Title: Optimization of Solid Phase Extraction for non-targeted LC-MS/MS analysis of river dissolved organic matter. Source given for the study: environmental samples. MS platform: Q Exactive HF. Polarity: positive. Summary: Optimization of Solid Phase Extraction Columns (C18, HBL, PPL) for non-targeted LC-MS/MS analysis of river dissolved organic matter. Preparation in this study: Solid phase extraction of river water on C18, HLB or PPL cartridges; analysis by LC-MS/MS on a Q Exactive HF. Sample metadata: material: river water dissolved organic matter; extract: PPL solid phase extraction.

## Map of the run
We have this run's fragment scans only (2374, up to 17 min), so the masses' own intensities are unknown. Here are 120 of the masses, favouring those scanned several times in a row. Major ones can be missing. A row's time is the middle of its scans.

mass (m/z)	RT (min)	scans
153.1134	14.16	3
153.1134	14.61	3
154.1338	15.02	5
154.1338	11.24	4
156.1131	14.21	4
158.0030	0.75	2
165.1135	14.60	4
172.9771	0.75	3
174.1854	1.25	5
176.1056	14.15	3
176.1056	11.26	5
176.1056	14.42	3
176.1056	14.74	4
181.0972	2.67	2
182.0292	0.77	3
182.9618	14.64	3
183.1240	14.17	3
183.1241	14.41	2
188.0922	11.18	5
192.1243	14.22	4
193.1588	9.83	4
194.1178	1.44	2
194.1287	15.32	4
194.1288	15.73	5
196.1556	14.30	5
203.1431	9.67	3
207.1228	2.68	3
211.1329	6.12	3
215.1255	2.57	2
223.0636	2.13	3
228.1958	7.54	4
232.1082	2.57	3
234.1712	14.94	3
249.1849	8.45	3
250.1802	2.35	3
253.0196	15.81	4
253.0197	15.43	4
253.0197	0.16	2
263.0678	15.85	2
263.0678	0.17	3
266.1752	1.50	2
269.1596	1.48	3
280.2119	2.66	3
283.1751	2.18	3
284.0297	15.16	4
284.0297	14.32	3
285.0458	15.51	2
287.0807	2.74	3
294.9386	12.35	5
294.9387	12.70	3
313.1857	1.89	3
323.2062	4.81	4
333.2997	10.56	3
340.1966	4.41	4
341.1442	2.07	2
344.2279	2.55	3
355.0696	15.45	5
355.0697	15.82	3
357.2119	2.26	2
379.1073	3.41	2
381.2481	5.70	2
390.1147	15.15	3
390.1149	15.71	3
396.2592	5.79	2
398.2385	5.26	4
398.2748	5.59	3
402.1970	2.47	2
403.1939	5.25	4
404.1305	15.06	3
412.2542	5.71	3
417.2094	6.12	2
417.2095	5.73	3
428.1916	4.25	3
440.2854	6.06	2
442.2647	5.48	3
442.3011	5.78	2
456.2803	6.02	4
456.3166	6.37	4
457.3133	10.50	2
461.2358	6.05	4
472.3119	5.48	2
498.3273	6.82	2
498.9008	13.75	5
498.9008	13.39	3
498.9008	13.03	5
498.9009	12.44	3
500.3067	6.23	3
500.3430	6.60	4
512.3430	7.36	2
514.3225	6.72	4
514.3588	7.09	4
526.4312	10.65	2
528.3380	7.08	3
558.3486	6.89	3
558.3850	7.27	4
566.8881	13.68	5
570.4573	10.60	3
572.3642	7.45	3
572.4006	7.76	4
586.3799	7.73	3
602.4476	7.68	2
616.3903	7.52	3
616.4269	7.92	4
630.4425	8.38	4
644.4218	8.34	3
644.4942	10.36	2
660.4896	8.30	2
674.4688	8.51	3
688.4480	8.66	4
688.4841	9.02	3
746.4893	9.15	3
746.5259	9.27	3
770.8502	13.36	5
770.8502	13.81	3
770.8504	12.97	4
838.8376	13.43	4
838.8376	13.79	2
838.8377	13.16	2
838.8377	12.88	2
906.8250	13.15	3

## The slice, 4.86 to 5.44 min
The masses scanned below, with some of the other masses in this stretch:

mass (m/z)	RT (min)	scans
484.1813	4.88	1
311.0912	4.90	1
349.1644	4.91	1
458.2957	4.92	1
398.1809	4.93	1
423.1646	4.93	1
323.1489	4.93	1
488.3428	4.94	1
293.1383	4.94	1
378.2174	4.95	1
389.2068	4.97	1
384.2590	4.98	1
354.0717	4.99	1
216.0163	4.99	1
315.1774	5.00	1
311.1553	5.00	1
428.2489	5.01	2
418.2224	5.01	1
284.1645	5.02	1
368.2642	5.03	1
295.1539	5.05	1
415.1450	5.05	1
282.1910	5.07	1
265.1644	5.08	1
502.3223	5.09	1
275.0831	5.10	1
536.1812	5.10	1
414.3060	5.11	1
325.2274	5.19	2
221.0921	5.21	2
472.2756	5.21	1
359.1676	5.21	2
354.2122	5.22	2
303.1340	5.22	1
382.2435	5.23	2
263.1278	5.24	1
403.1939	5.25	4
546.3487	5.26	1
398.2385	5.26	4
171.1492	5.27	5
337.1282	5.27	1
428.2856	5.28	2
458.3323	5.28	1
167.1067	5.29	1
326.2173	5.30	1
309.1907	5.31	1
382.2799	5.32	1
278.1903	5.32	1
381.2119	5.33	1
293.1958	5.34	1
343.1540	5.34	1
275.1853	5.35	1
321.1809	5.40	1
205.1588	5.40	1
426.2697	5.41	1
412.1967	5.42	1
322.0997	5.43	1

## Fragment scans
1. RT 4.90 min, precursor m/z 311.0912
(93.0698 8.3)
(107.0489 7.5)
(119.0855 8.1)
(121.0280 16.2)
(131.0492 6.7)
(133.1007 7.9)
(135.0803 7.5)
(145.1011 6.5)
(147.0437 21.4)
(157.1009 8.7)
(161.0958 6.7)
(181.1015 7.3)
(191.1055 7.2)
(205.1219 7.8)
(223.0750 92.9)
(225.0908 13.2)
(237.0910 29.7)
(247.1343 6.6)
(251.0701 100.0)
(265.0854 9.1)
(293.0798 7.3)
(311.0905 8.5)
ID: C18H15O5+; most likely C18H14O5 as [M+H]+. No structure assigned. Confidence 0.86.
Peak assignments:
93.0698 C7H9+
107.0489 C7H7O+
121.0280 C7H5O2+
131.0492 C9H7O+
147.0437 C9H7O2+
181.1015 C14H13+
223.0750 C15H11O2+ (loss of C3H4O3)
225.0908 C15H13O2+ (loss of C3H2O3)
237.0910 C16H13O2+ (loss of C2H2O3)
251.0701 C16H11O3+ (loss of C2H4O2)
265.0854 C17H13O3+ (loss of CH2O2)
311.0905 C18H15O5+ (precursor)

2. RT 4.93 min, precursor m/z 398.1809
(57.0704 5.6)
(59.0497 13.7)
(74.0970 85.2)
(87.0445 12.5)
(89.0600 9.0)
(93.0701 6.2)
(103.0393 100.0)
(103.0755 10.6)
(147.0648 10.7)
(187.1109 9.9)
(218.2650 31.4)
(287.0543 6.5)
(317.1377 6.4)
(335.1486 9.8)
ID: Tentative composition C19H28NO8+. Confidence 0.65.
Peak assignments:
57.0704 C4H9+
59.0497 C3H7O+
87.0445 C4H7O2+
89.0600 C4H9O2+
93.0701 C7H9+
103.0393 C4H7O3+
103.0755 C5H11O2+
147.0648 C6H11O4+
335.1486 C18H23O6+ (loss of CH5NO2)

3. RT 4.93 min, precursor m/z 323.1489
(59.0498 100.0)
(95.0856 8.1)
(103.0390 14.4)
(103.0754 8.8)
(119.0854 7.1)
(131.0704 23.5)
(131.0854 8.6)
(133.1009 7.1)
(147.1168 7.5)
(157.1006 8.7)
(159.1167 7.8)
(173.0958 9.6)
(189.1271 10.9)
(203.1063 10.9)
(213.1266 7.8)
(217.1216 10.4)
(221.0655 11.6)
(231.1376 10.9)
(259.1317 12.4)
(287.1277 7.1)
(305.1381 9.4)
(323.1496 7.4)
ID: C17H23O6+; most likely C17H22O6 as [M+H]+. No structure assigned. Confidence 0.83.
Peak assignments:
59.0498 C3H7O+
95.0856 C7H11+
103.0390 C4H7O3+
103.0754 C5H11O2+
119.0854 C9H11+
131.0704 C6H11O3+
131.0854 C10H11+
133.1009 C10H13+
147.1168 C11H15+
157.1006 C12H13+
159.1167 C12H15+
173.0958 C12H13O+
189.1271 C13H17O+
203.1063 C13H15O2+
231.1376 C15H19O2+ (loss of C2H4O4)
287.1277 C17H19O4+ (loss of 2 H2O)
305.1381 C17H21O5+ (loss of H2O)
323.1496 C17H23O6+ (precursor)

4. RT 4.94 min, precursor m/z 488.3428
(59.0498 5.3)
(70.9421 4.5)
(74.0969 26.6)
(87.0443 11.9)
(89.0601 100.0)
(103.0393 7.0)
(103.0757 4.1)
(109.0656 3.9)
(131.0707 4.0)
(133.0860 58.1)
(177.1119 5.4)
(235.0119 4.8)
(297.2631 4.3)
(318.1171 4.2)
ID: The ion is C22H50NO10+. Confidence 0.96. Class: Organooxygen compounds.
Peak assignments:
59.0498 C3H7O+
87.0443 C4H7O2+
89.0601 C4H9O2+
103.0393 C4H7O3+
103.0757 C5H11O2+
133.0860 C6H13O3+
177.1119 C8H17O4+

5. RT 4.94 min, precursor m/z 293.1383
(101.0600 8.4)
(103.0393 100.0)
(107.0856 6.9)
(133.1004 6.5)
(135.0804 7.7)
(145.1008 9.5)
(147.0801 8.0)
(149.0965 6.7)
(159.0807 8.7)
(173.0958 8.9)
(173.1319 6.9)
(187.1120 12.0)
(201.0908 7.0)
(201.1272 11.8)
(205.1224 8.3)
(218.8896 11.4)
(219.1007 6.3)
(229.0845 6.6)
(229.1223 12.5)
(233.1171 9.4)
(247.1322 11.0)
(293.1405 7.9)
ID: C16H21O5+; most likely C16H20O5 as [M+H]+. No structure assigned. Confidence 0.84.
Peak assignments:
101.0600 C5H9O2+
103.0393 C4H7O3+
107.0856 C8H11+
133.1004 C10H13+
135.0804 C9H11O+
145.1008 C11H13+
147.0801 C10H11O+
149.0965 C10H13O+
159.0807 C11H11O+
173.0958 C12H13O+
173.1319 C13H17+
187.1120 C13H15O+
201.0908 C13H13O2+ (loss of C3H8O3)
201.1272 C14H17O+ (loss of C2H4O4)
205.1224 C13H17O2+ (loss of C3H4O3)
229.1223 C15H17O2+ (loss of CH2O2 + H2O)
233.1171 C14H17O3+ (loss of C2H4O2)
247.1322 C15H19O3+ (loss of CH2O2)
293.1405 C16H21O5+ (precursor)

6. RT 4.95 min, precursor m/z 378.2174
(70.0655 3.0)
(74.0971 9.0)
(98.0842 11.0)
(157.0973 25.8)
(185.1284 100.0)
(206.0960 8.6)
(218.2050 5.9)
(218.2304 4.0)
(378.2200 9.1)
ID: C23H28N3O2+; most likely C23H27N3O2 as [M+H]+. No structure assigned. Confidence 0.99.
Peak assignments:
74.0971 C4H12N+
157.0973 C7H13N2O2+
185.1284 C9H17N2O2+
206.0960 C15H12N+
378.2200 C23H28N3O2+ (precursor)
Structure candidates for C23H27N3O2 [M+H]+, most likely first:
0.22 O=C(O)CN1CCN(CCCN2c3ccccc3C=Cc3ccccc32)CC1 (in silico)
0.78 something else

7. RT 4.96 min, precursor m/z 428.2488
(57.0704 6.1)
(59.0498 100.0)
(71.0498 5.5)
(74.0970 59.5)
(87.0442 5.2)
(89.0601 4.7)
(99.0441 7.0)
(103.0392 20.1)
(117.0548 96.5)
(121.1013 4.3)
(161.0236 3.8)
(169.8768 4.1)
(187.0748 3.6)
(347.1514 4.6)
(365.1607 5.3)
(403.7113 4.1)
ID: The ion is C18H38NO10+. Confidence 0.95.
Peak assignments:
57.0704 C4H9+
59.0498 C3H7O+
71.0498 C4H7O+
87.0442 C4H7O2+
89.0601 C4H9O2+
99.0441 C5H7O2+
103.0392 C4H7O3+
117.0548 C5H9O3+
121.1013 C9H13+

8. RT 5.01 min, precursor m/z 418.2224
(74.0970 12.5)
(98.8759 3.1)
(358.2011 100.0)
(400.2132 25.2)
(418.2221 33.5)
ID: The ion is C23H32NO6+. Confidence 1.00.
Peak assignments:
74.0970 C4H12N+
358.2011 C21H28NO4+ (loss of C2H4O2)
400.2132 C23H30NO5+ (loss of H2O)
418.2221 C23H32NO6+ (precursor)

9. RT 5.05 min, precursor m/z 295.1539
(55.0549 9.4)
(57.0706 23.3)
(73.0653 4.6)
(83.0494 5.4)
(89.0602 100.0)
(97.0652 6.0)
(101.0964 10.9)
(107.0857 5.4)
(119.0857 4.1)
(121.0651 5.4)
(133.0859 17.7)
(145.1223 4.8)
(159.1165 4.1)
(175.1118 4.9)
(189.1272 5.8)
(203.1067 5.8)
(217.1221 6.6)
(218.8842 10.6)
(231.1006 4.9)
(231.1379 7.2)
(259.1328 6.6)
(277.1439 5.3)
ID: C16H23O5+; most likely C16H22O5 as [M+H]+. No structure assigned. Confidence 0.96.
Peak assignments:
55.0549 C4H7+
57.0706 C4H9+
73.0653 C4H9O+
83.0494 C5H7O+
89.0602 C4H9O2+
97.0652 C6H9O+
101.0964 C6H13O+
107.0857 C8H11+
119.0857 C9H11+
121.0651 C8H9O+
133.0859 C6H13O3+
145.1223 C8H17O2+
159.1165 C12H15+
175.1118 C12H15O+
189.1272 C13H17O+
203.1067 C13H15O2+ (loss of C3H8O3)
217.1221 C14H17O2+ (loss of C2H6O3)
231.1379 C15H19O2+ (loss of CH2O2 + H2O)
259.1328 C16H19O3+ (loss of 2 H2O)
277.1439 C16H21O4+ (loss of H2O)

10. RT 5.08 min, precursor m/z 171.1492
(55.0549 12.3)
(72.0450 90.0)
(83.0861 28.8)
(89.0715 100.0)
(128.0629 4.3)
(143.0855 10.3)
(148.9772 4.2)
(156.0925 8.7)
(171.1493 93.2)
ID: C9H19N2O+; most likely C9H18N2O as [M+H]+. No structure assigned. Confidence 0.89.
Peak assignments:
55.0549 C4H7+
72.0450 C3H6NO+ (loss of C6H13N)
83.0861 C6H11+ (loss of C3H8N2O)
89.0715 C3H9N2O+ (loss of C6H10)
171.1493 C9H19N2O+ (precursor)
Structure candidates for C9H18N2O [M+H]+, most likely first:
0.24 3-Cyclohexyl-1,1-dimethylurea, CN(C)C(=O)NC1CCCCC1
0.76 something else

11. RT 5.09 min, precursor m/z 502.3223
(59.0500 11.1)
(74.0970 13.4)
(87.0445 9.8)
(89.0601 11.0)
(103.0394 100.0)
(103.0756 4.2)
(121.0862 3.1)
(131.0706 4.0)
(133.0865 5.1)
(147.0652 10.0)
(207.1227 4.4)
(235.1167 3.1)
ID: C22H48NO11+; most likely C22H44O11 as [M+NH4]+. No structure assigned. Confidence 0.99.
Peak assignments:
59.0500 C3H7O+
87.0445 C4H7O2+
89.0601 C4H9O2+
103.0394 C4H7O3+
103.0756 C5H11O2+
133.0865 C6H13O3+
147.0652 C6H11O4+
207.1227 C9H19O5+
Structure candidates for C22H44O11 [M+NH4]+, most likely first:
0.34 CC(C)(C)OC(=O)COCCOCCOCCOCCOCCOCCOCCOCCO
0.06 COCCOCCOCCOCCOCCOCCOCCOCCOCC(=O)OC(C)C (in silico)
0.60 something else

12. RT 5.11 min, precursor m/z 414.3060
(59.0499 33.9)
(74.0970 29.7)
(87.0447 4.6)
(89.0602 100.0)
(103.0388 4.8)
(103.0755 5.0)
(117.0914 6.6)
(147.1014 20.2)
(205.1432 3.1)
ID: The ion is C19H44NO8+. Confidence 0.99. Class: Organooxygen compounds.
Peak assignments:
59.0499 C3H7O+
87.0447 C4H7O2+
89.0602 C4H9O2+
103.0388 C4H7O3+
103.0755 C5H11O2+
117.0914 C6H13O2+
147.1014 C7H15O3+

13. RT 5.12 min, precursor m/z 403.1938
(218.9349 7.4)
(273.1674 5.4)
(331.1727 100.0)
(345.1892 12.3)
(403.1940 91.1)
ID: C17H32NaO9+; most likely C17H32O9 as [M+Na]+. No structure assigned. Confidence 0.79.
Peak assignments:
273.1674 C12H26NaO5+
331.1727 C14H28NaO7+ (loss of C3H4O2)
345.1892 C15H30NaO7+ (loss of C2H2O2)
403.1940 C17H32NaO9+ (precursor)
Structure candidates for C17H32O9 [M+Na]+, most likely first:
0.21 C=CCOCCOCCOCCOCCOCCOCCOCC(=O)O
0.13 C=COCCOCCOCCOCCOCCOCCOCCC(=O)O
0.04 C=CC(=O)OCCOCCOCCOCCOCCOCCOCCO
0.62 something else

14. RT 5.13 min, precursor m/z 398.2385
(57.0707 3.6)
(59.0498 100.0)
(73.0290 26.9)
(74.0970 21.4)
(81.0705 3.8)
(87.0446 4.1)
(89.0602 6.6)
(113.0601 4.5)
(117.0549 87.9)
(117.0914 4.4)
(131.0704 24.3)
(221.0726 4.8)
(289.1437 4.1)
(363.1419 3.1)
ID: Appears at about the same time as scan 13, and together they fit one molecule, C17H32O9, as [M+Na]+ there and [M+NH4]+ here. So this ion is probably C17H36NO9+.
Peak assignments:
59.0498 C3H7O+
73.0290 C3H5O2+
87.0446 C4H7O2+
89.0602 C4H9O2+
113.0601 C6H9O2+
117.0549 C5H9O3+
117.0914 C6H13O2+
131.0704 C6H11O3+

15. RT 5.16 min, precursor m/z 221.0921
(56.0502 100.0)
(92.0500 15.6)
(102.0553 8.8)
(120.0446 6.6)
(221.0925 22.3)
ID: C11H13N2O3+; most likely C11H12N2O3 as [M+H]+. No structure assigned. Confidence 0.91.
Peak assignments:
56.0502 C3H6N+
92.0500 C6H6N+
102.0553 C4H8NO2+
120.0446 C7H6NO+
221.0925 C11H13N2O3+ (precursor)
Structure candidates for C11H12N2O3 [M+H]+, most likely first:
0.17 1-(phenylcarbamoyl)azetidine-2-carboxylic acid, O=C(O)C1CCN1C(=O)Nc1ccccc1
0.83 something else

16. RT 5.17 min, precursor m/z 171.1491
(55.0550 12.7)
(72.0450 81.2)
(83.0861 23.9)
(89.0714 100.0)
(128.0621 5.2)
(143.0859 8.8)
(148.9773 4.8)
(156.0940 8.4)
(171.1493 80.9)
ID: C9H19N2O+; most likely C9H18N2O as [M+H]+. No structure assigned. Confidence 0.89.
Peak assignments:
55.0550 C4H7+
72.0450 C3H6NO+ (loss of C6H13N)
83.0861 C6H11+ (loss of C3H8N2O)
89.0714 C3H9N2O+ (loss of C6H10)
171.1493 C9H19N2O+ (precursor)
Structure candidates for C9H18N2O [M+H]+, most likely first:
0.24 3-Cyclohexyl-1,1-dimethylurea, CN(C)C(=O)NC1CCCCC1
0.76 something else

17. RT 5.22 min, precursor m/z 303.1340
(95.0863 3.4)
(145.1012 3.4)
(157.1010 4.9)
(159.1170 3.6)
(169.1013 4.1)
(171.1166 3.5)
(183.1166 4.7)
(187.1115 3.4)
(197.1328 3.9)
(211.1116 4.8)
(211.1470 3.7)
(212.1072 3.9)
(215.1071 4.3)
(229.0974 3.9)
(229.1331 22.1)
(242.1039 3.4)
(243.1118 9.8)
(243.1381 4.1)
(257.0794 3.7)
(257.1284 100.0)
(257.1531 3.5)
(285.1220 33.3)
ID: C16H19N2O4+; most likely C16H18N2O4 as [M+H]+. No structure assigned. Confidence 0.91.
Peak assignments:
157.1010 C12H13+
169.1013 C13H13+
183.1166 C14H15+
211.1116 C15H15O+ (loss of CH4N2O3)
215.1071 C14H15O2+ (loss of C2H4N2O2)
229.1331 C14H17N2O+ (loss of C2H2O3)
257.1284 C15H17N2O2+ (loss of CH2O2)
Structure candidates for C16H18N2O4 [M+H]+, most likely first:
0.08 C=CC1=C(C)C(=CC2=C(C)C(CCC(=O)O)C(=O)N2)NC1=O
0.05 C=CC1=C(C)C(=O)NC1=CC1=C(C)C(CCC(=O)O)C(=O)N1
0.87 something else

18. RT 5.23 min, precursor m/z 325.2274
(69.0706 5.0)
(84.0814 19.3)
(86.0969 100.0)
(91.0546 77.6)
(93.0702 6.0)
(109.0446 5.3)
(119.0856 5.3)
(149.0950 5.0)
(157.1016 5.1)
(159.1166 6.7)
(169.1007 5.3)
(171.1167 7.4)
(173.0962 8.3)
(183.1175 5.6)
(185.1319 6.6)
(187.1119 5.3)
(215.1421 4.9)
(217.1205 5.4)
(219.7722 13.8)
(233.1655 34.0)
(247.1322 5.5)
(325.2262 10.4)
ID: Likely Denatonium, CC[N+](CC)(CC(=O)Nc1c(C)cccc1C)Cc1ccccc1 or a close isomer (C21H29N2O, [M]+). Confidence 0.76.
Peak assignments:
69.0706 C5H9+
84.0814 C5H10N+
86.0969 C5H12N+
91.0546 C7H7+
93.0702 C7H9+
119.0856 C9H11+
157.1016 C12H13+
159.1166 C12H15+
169.1007 C13H13+
171.1167 C13H15+
173.0962 C12H13O+
183.1175 C14H15+
185.1319 C14H17+
187.1119 C13H15O+
233.1655 C14H21N2O+ (loss of C7H8)
325.2262 C21H29N2O+ (precursor)
Structure candidates for C21H29N2O [M]+, most likely first:
0.43 Denatonium, CC[N+](CC)(CC(=O)Nc1c(C)cccc1C)Cc1ccccc1
0.57 something else

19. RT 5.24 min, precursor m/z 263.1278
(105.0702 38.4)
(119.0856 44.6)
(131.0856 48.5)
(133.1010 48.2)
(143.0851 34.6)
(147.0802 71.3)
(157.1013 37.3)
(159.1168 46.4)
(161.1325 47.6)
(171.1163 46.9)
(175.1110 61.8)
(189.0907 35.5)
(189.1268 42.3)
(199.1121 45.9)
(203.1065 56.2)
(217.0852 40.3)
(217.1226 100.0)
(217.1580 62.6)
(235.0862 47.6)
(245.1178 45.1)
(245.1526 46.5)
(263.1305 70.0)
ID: The ion is C15H19O4+. Confidence 1.00.
Peak assignments:
105.0702 C8H9+
119.0856 C9H11+
131.0856 C10H11+
133.1010 C10H13+
143.0851 C11H11+
147.0802 C10H11O+
157.1013 C12H13+
159.1168 C12H15+
161.1325 C12H17+
171.1163 C13H15+ (loss of C2H4O4)
175.1110 C12H15O+ (loss of C3H4O3)
189.0907 C12H13O2+ (loss of C3H6O2)
189.1268 C13H17O+ (loss of C2H2O3)
199.1121 C14H15O+ (loss of CH2O2 + H2O)
203.1065 C13H15O2+ (loss of C2H4O2)
217.0852 C13H13O3+ (loss of C2H6O)
217.1226 C14H17O2+ (loss of CH2O2)
245.1178 C15H17O3+ (loss of H2O)
263.1305 C15H19O4+ (precursor)

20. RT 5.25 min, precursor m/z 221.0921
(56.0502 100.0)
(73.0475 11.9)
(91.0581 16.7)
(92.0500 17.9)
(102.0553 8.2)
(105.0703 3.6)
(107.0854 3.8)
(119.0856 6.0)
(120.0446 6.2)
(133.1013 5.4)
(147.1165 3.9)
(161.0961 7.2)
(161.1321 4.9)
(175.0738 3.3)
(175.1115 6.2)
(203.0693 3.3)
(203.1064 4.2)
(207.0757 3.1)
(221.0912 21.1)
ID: C11H13N2O3+; most likely C11H12N2O3 as [M+H]+. No structure assigned. Confidence 0.87.
Peak assignments:
56.0502 C3H6N+
92.0500 C6H6N+
102.0553 C4H8NO2+
119.0856 C9H11+
120.0446 C7H6NO+
133.1013 C10H13+ (loss of CN2O3)
221.0912 C11H13N2O3+ (precursor)
Structure candidates for C11H12N2O3 [M+H]+, most likely first:
0.15 1-(phenylcarbamoyl)azetidine-2-carboxylic acid, O=C(O)C1CCN1C(=O)Nc1ccccc1
0.85 something else

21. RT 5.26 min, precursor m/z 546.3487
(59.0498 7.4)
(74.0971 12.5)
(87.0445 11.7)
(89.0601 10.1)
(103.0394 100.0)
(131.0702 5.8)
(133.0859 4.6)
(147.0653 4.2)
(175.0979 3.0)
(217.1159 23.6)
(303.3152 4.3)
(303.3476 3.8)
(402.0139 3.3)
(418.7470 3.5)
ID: C24H52NO12+; most likely C24H48O12 as [M+NH4]+. No structure assigned. Confidence 0.95.
Peak assignments:
59.0498 C3H7O+
87.0445 C4H7O2+
89.0601 C4H9O2+
103.0394 C4H7O3+
131.0702 C6H11O3+
133.0859 C6H13O3+
147.0653 C6H11O4+
Structure candidates for C24H48O12 [M+NH4]+, most likely first:
0.49 CC(C)(C)OC(=O)COCCOCCOCCOCCOCCOCCOCCOCCOCCO
0.51 something else

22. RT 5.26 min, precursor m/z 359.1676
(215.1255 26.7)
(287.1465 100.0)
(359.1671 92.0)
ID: C15H28NaO8+; most likely C15H28O8 as [M+Na]+. No structure assigned. Confidence 0.98.
Peak assignments:
215.1255 C9H20NaO4+
287.1465 C12H24NaO6+ (loss of C3H4O2)
359.1671 C15H28NaO8+ (precursor)
Structure candidates for C15H28O8 [M+Na]+, most likely first:
0.19 C=COCCOCCOCCOCCOCCOCCC(=O)O
0.03 O=C(O)CCOCCOCCCCCOCCOCCC(=O)O (in silico)
0.78 something else

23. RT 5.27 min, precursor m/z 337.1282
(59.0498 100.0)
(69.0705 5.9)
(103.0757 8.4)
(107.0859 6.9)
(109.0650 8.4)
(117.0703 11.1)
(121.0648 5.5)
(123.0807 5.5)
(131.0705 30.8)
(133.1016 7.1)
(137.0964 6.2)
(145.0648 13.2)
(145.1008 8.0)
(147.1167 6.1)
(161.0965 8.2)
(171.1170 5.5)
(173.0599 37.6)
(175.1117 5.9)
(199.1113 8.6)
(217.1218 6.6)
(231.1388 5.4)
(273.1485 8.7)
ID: C17H21O7+; most likely C17H20O7 as [M+H]+. No structure assigned. Confidence 0.76.
Peak assignments:
59.0498 C3H7O+
69.0705 C5H9+
103.0757 C5H11O2+
107.0859 C8H11+
109.0650 C7H9O+
117.0703 C9H9+
121.0648 C8H9O+
123.0807 C8H11O+
131.0705 C6H11O3+
133.1016 C10H13+
137.0964 C9H13O+
145.0648 C10H9O+
145.1008 C11H13+
147.1167 C11H15+
161.0965 C11H13O+
171.1170 C13H15+
173.0599 C11H9O2+
175.1117 C12H15O+
199.1113 C14H15O+
217.1218 C14H17O2+
231.1388 C15H19O2+

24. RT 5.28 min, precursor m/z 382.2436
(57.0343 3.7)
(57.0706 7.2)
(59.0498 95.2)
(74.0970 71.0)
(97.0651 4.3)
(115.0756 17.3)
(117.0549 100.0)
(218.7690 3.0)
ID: The ion is C17H36NO8+. Confidence 0.95.
Peak assignments:
57.0706 C4H9+
59.0498 C3H7O+
97.0651 C6H9O+
115.0756 C6H11O2+
117.0549 C5H9O3+

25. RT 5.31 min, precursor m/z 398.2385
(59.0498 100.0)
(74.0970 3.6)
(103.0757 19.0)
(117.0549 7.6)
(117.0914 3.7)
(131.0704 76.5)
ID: Comes out with scan 13, and the two masses fit one molecule, C17H32O9, as [M+Na]+ there and [M+NH4]+ here. That would make the ion C17H36NO9+.
Peak assignments:
59.0498 C3H7O+
103.0757 C5H11O2+
117.0549 C5H9O3+
131.0704 C6H11O3+

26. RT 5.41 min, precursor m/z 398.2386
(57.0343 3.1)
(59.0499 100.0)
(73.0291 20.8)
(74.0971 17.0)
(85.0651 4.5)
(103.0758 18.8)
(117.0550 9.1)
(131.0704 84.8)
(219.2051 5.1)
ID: This mass peaks at the same time as that of scan 13, and the two masses fit one molecule, C17H32O9, as [M+Na]+ there and [M+NH4]+ here. That would make the ion C17H36NO9+.
Peak assignments:
59.0499 C3H7O+
73.0291 C3H5O2+
85.0651 C5H9O+
103.0758 C5H11O2+
117.0550 C5H9O3+
131.0704 C6H11O3+

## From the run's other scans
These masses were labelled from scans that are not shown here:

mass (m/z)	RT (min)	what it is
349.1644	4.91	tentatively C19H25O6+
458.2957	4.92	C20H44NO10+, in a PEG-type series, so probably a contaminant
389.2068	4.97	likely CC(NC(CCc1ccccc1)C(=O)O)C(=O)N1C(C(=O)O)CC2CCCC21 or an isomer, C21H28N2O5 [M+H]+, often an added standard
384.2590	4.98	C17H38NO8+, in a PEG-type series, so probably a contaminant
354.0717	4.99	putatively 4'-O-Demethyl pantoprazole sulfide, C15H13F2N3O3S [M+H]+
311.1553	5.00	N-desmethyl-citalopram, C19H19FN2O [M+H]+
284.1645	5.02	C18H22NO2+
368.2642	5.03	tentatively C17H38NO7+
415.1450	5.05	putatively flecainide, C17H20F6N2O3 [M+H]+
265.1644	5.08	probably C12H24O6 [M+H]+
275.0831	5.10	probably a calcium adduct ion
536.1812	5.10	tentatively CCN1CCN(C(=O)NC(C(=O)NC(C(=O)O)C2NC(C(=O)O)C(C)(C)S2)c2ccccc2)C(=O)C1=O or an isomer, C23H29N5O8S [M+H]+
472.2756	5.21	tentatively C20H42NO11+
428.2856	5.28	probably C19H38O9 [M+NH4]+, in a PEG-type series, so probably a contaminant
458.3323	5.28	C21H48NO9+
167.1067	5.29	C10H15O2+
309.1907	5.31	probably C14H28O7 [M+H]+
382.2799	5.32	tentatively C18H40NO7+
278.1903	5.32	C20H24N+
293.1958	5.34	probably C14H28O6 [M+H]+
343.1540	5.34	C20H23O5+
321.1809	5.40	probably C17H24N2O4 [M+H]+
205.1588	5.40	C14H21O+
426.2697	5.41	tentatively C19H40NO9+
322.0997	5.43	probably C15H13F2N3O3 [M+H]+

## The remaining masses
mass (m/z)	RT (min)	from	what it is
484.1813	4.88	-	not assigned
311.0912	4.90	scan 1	probably C18H14O5 [M+H]+
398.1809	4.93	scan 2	tentatively C19H28NO8+
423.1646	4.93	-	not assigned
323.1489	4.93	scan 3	probably C17H22O6 [M+H]+
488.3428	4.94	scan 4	C22H50NO10+
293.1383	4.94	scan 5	probably C16H20O5 [M+H]+
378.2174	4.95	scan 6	probably C23H27N3O2 [M+H]+
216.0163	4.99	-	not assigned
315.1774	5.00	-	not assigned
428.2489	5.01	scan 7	C18H38NO10+
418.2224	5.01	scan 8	C23H32NO6+
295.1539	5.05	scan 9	probably C16H22O5 [M+H]+
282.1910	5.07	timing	probably [M+NH4]+ of the molecule that gives 265.1644 (C12H24O6)
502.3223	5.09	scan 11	probably C22H44O11 [M+NH4]+, in a PEG-type series, so probably a contaminant
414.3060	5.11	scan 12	C19H44NO8+
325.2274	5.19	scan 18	likely Denatonium or an isomer, C21H29N2O [M]+, usually a lab contaminant
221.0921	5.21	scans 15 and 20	probably C11H12N2O3 [M+H]+
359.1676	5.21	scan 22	probably C15H28O8 [M+Na]+
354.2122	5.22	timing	probably [M+NH4]+ of the molecule that gives 359.1676 (C15H28O8)
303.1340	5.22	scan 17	probably C16H18N2O4 [M+H]+
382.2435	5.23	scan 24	C17H36NO8+
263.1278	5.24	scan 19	C15H19O4+
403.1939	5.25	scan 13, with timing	probably [M+Na]+ of the molecule that gives 398.2385 (C17H32O9)
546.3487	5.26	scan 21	probably C24H48O12 [M+NH4]+, in a PEG-type series, so probably a contaminant
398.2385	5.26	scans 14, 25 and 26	probably C17H32O9 [M+NH4]+
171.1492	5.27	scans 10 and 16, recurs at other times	probably C9H18N2O [M+H]+ (perhaps background, or a peak's tail)
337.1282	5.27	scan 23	probably C17H20O7 [M+H]+
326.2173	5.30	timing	probably [M+NH4]+ of the molecule that gives 309.1907 (C14H28O7)
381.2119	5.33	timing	probably [M+H]+ of the molecule that gives 398.2385 (C17H32O9)
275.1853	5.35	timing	probably [M+H-H2O]+ of the molecule that gives 293.1958 (C14H28O6)
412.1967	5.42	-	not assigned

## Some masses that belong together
- At 5.08 min, 2 masses probably come from one molecule, C12H24O6: 265.1644 [M+H]+ and 282.1910 [M+NH4]+.
- At 5.21 min, 2 masses probably come from one molecule, C15H28O8: 359.1676 [M+Na]+ and 354.2122 [M+NH4]+.
- At 5.26 min, 3 masses probably come from one molecule, C17H32O9: 398.2385 [M+NH4]+, 381.2119 [M+H]+ and 403.1939 [M+Na]+.
- At 5.31 min, 2 masses probably come from one molecule, C14H28O7: 309.1907 [M+H]+ and 326.2173 [M+NH4]+.
- At 5.34 min, 2 masses probably come from one molecule, C14H28O6: 293.1958 [M+H]+ and 275.1853 [M+H-H2O]+.